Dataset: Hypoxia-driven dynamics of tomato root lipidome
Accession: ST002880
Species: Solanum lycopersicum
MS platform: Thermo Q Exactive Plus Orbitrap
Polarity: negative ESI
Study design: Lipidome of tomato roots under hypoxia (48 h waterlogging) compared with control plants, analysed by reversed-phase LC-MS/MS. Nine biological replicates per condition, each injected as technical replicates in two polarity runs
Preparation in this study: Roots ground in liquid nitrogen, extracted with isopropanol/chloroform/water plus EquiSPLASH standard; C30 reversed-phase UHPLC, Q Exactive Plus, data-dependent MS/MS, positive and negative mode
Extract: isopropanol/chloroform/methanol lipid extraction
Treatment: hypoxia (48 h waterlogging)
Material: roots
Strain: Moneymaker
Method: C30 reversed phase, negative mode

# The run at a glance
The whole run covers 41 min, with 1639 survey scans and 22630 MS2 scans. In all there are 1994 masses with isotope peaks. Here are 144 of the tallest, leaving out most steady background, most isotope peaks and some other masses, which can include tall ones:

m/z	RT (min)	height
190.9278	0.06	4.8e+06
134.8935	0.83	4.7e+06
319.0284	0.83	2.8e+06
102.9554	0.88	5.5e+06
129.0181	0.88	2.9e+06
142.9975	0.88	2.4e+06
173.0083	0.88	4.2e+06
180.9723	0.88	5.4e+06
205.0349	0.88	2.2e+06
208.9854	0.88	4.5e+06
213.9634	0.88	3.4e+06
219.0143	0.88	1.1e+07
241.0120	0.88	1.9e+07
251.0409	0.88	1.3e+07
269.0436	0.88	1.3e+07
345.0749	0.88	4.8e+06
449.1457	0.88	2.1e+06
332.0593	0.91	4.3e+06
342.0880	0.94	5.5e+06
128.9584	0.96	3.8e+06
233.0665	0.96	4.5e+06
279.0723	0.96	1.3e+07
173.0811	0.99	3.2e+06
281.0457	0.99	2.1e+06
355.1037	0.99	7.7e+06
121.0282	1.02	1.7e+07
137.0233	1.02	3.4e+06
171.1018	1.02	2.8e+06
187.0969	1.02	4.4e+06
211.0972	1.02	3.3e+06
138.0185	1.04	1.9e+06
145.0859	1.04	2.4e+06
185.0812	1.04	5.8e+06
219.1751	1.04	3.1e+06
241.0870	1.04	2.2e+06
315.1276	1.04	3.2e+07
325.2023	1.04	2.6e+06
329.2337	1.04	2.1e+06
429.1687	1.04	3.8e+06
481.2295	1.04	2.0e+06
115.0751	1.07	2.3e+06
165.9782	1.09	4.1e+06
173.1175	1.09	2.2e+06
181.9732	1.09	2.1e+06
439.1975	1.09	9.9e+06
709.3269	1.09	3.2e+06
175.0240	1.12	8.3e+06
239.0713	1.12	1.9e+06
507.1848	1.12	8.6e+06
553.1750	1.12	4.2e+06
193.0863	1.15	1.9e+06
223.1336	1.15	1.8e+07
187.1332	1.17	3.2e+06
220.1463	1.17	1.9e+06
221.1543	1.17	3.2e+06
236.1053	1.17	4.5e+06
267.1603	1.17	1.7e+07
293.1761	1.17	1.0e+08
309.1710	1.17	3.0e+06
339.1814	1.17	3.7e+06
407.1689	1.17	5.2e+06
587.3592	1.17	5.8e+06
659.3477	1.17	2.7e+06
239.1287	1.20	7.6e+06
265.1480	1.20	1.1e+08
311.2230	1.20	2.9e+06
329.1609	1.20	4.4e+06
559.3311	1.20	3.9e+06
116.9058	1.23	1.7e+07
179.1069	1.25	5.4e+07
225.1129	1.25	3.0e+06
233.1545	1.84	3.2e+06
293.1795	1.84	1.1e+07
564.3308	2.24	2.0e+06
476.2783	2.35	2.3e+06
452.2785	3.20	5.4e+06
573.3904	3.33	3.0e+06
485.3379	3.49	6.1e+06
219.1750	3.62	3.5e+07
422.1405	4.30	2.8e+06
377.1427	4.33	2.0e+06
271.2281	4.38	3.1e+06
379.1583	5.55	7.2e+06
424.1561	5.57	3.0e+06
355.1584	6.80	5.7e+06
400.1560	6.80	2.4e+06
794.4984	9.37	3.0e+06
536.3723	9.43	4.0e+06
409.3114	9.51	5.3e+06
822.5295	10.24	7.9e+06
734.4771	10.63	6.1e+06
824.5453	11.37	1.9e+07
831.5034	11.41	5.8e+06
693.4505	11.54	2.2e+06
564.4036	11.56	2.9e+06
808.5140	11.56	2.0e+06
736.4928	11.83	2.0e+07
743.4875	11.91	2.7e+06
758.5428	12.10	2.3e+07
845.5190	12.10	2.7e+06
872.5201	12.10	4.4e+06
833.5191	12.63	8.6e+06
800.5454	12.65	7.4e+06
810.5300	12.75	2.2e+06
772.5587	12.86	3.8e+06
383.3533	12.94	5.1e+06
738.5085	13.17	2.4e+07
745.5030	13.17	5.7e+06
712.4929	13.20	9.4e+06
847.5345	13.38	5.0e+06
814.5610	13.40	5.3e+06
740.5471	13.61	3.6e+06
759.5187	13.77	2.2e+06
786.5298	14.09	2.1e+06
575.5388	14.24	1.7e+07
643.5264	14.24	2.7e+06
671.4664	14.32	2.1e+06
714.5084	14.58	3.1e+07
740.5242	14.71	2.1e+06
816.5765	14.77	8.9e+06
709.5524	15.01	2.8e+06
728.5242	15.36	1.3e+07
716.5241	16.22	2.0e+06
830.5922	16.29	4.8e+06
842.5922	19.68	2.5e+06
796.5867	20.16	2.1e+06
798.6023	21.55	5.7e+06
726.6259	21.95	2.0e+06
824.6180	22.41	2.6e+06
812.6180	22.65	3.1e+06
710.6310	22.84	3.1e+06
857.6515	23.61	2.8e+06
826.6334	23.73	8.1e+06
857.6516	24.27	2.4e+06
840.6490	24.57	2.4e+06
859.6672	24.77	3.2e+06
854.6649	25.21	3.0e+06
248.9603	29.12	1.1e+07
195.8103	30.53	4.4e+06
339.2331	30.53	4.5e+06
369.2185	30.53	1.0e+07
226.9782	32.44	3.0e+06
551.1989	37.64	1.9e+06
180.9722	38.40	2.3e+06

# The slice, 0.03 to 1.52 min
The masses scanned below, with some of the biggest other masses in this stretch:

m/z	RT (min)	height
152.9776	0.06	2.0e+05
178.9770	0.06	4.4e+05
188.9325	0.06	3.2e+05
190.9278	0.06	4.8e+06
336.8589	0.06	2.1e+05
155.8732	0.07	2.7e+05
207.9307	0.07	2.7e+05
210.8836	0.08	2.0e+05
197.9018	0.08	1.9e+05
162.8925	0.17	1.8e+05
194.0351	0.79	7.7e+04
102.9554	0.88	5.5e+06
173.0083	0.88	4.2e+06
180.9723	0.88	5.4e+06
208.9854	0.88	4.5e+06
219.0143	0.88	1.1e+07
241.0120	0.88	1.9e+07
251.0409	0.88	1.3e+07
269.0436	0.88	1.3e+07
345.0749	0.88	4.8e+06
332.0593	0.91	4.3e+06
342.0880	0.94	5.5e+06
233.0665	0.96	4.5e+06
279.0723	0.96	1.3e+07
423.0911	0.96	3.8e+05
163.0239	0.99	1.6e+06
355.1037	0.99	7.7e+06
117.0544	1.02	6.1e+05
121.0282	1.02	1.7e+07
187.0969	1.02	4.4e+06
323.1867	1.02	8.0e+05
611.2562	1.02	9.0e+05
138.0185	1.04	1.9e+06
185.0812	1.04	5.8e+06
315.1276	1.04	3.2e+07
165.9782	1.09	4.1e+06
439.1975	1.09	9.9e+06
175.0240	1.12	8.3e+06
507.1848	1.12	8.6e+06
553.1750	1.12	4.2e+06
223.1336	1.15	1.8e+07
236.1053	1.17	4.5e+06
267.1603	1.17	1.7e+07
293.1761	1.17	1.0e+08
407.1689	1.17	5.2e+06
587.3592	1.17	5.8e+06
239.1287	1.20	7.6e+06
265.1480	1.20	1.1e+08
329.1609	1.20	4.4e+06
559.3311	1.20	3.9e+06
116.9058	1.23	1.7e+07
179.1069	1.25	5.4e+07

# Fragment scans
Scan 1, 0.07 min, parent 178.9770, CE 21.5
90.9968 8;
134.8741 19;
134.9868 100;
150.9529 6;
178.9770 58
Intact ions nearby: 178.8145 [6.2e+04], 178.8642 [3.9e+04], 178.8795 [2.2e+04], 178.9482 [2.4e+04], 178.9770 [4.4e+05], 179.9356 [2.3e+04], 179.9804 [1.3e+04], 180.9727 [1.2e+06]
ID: Likely inorganic or metal-containing ion.

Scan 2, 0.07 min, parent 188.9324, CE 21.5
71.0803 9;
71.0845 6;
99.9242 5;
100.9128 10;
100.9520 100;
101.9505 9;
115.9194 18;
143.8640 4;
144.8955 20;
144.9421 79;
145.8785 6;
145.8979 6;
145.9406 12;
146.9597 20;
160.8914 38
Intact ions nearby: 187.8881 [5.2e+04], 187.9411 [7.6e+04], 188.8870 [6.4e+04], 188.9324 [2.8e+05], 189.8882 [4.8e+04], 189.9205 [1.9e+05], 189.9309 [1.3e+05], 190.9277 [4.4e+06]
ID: Likely inorganic or metal-containing ion.

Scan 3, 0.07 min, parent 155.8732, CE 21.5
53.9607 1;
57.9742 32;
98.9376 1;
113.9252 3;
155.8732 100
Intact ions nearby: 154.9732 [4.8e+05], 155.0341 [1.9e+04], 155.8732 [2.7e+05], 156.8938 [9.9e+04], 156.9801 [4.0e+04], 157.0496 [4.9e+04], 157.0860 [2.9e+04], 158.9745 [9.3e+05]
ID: Likely inorganic or metal-containing ion. A better scan would help confirm this.

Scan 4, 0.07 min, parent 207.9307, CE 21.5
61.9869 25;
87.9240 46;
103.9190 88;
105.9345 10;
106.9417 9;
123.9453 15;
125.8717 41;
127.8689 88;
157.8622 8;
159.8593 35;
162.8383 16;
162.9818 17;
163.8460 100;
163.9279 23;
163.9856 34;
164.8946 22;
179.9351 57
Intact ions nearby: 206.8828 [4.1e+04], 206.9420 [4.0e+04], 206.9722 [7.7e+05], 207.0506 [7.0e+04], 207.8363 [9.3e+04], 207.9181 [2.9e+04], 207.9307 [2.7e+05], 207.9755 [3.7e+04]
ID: Likely inorganic or metal-containing ion.

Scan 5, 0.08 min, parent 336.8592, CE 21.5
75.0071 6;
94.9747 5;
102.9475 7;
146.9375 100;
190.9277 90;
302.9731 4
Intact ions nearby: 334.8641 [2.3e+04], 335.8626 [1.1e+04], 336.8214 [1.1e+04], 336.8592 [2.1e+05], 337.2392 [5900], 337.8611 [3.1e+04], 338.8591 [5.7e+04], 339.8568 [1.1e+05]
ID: Likely inorganic or metal-containing ion.

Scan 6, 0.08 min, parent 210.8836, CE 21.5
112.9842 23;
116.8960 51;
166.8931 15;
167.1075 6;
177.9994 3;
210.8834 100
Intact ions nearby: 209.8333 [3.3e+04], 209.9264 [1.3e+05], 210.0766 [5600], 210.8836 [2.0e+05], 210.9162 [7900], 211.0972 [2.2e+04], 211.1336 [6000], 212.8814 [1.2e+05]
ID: Likely inorganic or metal-containing ion.

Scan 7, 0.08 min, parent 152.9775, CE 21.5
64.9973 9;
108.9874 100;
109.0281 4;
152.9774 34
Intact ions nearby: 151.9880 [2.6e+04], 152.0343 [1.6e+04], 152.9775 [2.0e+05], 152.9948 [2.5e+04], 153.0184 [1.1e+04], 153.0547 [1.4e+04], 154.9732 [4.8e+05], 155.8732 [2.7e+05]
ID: Likely inorganic or metal-containing ion.

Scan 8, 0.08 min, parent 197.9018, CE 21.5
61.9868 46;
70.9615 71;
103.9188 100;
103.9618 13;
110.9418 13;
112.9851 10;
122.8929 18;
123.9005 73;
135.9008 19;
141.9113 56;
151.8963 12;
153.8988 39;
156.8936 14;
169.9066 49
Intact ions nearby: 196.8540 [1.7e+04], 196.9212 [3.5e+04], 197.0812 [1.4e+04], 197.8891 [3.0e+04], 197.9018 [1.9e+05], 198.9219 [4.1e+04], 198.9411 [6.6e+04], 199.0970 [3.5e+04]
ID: Likely inorganic or metal-containing ion.

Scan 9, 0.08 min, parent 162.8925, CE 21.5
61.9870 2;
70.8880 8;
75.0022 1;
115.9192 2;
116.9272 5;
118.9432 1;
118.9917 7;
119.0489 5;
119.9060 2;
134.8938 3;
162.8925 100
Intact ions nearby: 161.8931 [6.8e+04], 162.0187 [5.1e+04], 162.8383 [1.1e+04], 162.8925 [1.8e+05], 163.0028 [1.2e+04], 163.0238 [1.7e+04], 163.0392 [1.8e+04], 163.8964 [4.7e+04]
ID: Likely inorganic or metal-containing ion. A better scan would help confirm this.

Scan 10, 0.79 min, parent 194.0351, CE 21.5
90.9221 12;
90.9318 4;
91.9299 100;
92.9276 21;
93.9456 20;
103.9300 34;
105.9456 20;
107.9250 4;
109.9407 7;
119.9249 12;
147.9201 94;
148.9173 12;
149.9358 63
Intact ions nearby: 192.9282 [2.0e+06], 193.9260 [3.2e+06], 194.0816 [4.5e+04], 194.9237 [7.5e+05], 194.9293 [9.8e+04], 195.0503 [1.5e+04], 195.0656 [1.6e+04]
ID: Likely inorganic or metal-containing ion. The spectrum may be mixed.

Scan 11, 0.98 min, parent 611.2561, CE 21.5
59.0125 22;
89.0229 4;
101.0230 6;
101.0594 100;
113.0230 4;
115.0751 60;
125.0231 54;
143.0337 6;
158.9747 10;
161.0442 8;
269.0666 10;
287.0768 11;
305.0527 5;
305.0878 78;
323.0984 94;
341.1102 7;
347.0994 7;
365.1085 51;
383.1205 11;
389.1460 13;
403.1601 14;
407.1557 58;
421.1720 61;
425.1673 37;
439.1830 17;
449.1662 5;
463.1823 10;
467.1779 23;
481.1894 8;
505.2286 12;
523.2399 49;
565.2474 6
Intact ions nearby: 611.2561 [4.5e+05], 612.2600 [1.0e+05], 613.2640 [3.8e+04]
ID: C26H43O16-; most likely C25H42O14 as [M+HCOO]-. No structure assigned.
Peak formulas, by exact mass:
- m/z 269.0666 C12H13O7-
- m/z 287.0768 C12H15O8-
- m/z 305.0878 C12H17O9-
- m/z 323.0984 C12H19O10-
- m/z 347.0994 C14H19O10-
- m/z 365.1085 C14H21O11-
- m/z 383.1205 C14H23O12-
- m/z 389.1460 C17H25O10-
- m/z 403.1601 C18H27O10-
- m/z 407.1557 C17H27O11-
- m/z 421.1720 C18H29O11- (loss of C8H14O5)
- m/z 425.1673 C17H29O12- (loss of C9H14O4)
- m/z 439.1830 C18H31O12- (loss of C8H12O4)
- m/z 449.1662 C19H29O12- (loss of C7H14O4)
- m/z 463.1823 C20H31O12- (loss of C6H12O4)
- m/z 467.1779 C19H31O13- (loss of C7H12O3)
- m/z 505.2286 C23H37O12- (loss of C3H6O4)
- m/z 523.2399 C23H39O13- (loss of C3H4O3)

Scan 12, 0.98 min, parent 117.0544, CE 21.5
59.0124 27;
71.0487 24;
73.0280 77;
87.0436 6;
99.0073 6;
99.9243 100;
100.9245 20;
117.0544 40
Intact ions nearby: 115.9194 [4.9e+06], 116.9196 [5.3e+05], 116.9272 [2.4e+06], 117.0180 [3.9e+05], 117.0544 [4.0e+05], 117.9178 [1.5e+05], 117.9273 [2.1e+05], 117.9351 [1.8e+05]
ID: Tentative composition C5H9O3-. The spectrum may be mixed.

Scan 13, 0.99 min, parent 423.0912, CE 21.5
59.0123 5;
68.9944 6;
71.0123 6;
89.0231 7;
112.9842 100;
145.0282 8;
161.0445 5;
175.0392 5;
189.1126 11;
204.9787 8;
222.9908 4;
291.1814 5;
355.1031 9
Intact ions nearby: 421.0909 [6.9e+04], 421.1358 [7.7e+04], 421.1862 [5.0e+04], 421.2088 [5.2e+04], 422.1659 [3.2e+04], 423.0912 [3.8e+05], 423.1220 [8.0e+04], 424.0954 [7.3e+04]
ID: Composition C17H20NaO11-; not identified further. This ion alone may not settle the call.

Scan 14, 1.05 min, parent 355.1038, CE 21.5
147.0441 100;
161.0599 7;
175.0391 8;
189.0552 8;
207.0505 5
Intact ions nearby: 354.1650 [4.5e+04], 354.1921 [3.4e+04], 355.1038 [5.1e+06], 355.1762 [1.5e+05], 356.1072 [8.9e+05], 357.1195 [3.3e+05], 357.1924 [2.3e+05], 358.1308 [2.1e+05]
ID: C15H18O7, seen as [M+HCOO]-. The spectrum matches 1-O-trans-cinnamoyl-beta-D-glucopyranose, O=C(C=Cc1ccccc1)OC1OC(CO)C(O)C(O)C1O (MSI level 2). Isomers are not excluded.
Peak formulas, by exact mass:
- m/z 161.0599 C10H9O2- (loss of C6H10O7)
- m/z 189.0552 C11H9O3- (loss of C5H10O6)
- m/z 207.0505 C7H11O7- (loss of C9H8O2)

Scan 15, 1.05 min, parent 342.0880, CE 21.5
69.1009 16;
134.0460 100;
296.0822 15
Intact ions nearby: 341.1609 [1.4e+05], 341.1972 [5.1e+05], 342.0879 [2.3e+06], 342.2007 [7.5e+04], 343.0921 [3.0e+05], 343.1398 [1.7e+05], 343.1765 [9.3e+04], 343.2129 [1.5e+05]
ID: Composition C12H16N5O5S-; not identified further.
Peak formulas, by exact mass:
- m/z 134.0460 C4H8NO4-
- m/z 296.0822 C11H14N5O3S- (loss of CH2O2)

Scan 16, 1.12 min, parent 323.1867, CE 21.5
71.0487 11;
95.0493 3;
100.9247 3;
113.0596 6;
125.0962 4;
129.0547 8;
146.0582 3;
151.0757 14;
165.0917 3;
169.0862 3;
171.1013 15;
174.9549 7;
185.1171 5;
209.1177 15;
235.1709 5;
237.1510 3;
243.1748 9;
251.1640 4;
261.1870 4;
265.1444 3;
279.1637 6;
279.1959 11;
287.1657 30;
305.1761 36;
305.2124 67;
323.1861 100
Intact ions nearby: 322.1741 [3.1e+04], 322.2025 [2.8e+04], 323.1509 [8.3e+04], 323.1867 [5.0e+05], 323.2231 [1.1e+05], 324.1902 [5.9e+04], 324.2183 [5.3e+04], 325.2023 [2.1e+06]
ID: C18H27O5-; most likely C18H28O5 as [M-H]-. No structure assigned.
Peak formulas, by exact mass:
- m/z 95.0493 C6H7O-
- m/z 125.0962 C8H13O- (loss of C10H14O4)
- m/z 151.0757 C9H11O2- (loss of C9H16O3)
- m/z 165.0917 C10H13O2- (loss of C8H14O3)
- m/z 169.0862 C9H13O3- (loss of C9H14O2)
- m/z 209.1177 C12H17O3- (loss of C6H10O2)
- m/z 235.1709 C15H23O2- (loss of C3H4O3)
- m/z 243.1748 C17H23O- (loss of CH4O4)
- m/z 261.1870 C17H25O2- (loss of CH2O3)
- m/z 265.1444 C15H21O4- (loss of C3H6O)
- m/z 279.1959 C17H27O3- (loss of CO2)
- m/z 287.1657 C18H23O3- (loss of 2 H2O)
- m/z 305.1761 C18H25O4- (loss of H2O)
- m/z 323.1861 C18H27O5- precursor

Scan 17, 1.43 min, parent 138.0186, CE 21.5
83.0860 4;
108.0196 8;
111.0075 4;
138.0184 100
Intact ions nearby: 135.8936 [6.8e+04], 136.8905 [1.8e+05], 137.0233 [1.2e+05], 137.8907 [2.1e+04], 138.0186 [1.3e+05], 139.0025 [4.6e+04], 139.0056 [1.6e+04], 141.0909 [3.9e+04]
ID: Likely inorganic or metal-containing ion. A better scan would help confirm this.

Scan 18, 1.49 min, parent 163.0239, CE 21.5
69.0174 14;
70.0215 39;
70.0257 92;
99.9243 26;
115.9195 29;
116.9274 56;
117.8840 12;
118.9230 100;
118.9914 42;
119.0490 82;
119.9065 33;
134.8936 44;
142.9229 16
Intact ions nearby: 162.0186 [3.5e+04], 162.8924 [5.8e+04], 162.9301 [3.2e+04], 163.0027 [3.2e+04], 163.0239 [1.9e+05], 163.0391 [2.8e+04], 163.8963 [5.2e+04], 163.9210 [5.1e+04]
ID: Likely inorganic or metal-containing ion.

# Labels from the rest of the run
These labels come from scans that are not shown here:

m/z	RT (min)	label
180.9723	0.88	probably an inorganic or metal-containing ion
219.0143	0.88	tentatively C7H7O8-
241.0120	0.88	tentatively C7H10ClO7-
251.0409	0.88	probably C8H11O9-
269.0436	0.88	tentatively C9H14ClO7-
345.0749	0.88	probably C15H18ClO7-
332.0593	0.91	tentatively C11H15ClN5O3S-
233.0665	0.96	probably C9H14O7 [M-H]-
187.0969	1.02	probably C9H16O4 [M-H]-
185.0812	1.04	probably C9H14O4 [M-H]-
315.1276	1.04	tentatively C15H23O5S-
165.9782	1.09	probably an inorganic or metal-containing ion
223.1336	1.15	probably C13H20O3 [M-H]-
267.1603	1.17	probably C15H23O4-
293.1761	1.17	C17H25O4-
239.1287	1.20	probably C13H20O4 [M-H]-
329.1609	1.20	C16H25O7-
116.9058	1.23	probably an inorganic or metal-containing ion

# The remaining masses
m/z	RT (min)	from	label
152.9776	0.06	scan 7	probably an inorganic or metal-containing ion
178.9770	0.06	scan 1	probably an inorganic or metal-containing ion
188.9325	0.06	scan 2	probably an inorganic or metal-containing ion
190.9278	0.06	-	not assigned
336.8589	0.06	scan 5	probably an inorganic or metal-containing ion
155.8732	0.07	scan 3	probably an inorganic or metal-containing ion
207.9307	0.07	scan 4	probably an inorganic or metal-containing ion
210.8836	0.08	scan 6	probably an inorganic or metal-containing ion
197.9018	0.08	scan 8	probably an inorganic or metal-containing ion
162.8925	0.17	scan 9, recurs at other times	probably an inorganic or metal-containing ion (perhaps background, or a peak's tail)
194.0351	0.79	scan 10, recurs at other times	probably an inorganic or metal-containing ion (perhaps background, or a peak's tail)
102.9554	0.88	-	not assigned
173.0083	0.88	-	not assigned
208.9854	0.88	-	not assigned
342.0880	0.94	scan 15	C12H16N5O5S-
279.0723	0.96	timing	probably [M+HCOO]- of the molecule that gives 233.0665 (C9H14O7)
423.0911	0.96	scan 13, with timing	probably [M+HCOO+HCOONa]- of the molecule that gives 355.1037 (putatively 1-O-trans-cinnamoyl-beta-D-glucopyranose or an isomer)
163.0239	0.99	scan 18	probably an inorganic or metal-containing ion
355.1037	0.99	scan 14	putatively 1-O-trans-cinnamoyl-beta-D-glucopyranose or an isomer, C15H18O7 [M+HCOO]-
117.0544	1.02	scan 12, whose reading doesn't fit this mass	not assigned
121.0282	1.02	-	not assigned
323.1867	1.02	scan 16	probably C18H28O5 [M-H]-
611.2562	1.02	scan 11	probably C25H42O14 [M+HCOO]-
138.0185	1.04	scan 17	probably an inorganic or metal-containing ion
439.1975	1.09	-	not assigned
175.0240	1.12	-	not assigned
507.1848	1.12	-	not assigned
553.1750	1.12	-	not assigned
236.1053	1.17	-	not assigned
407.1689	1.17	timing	probably [M+CF3COO]- of the molecule that gives 293.1761 (C17H26O4)
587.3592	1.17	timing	probably [2M-H]- of the molecule that gives 293.1761 (C17H26O4)
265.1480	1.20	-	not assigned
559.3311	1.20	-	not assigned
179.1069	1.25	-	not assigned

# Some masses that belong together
- At 0.96 min, 2 masses probably come from one molecule, C9H14O7: 233.0665 [M-H]- and 279.0723 [M+HCOO]-.
- At 0.99 min, 2 masses probably come from one molecule, putatively 1-O-trans-cinnamoyl-beta-D-glucopyranose or an isomer (C15H18O7): 355.1037 [M+HCOO]- and 423.0911 [M+HCOO+HCOONa]-.
- At 1.17 min, 3 masses probably come from one molecule, C17H26O4: 293.1761 [M-H]-, 407.1689 [M+CF3COO]- and 587.3592 [2M-H]-.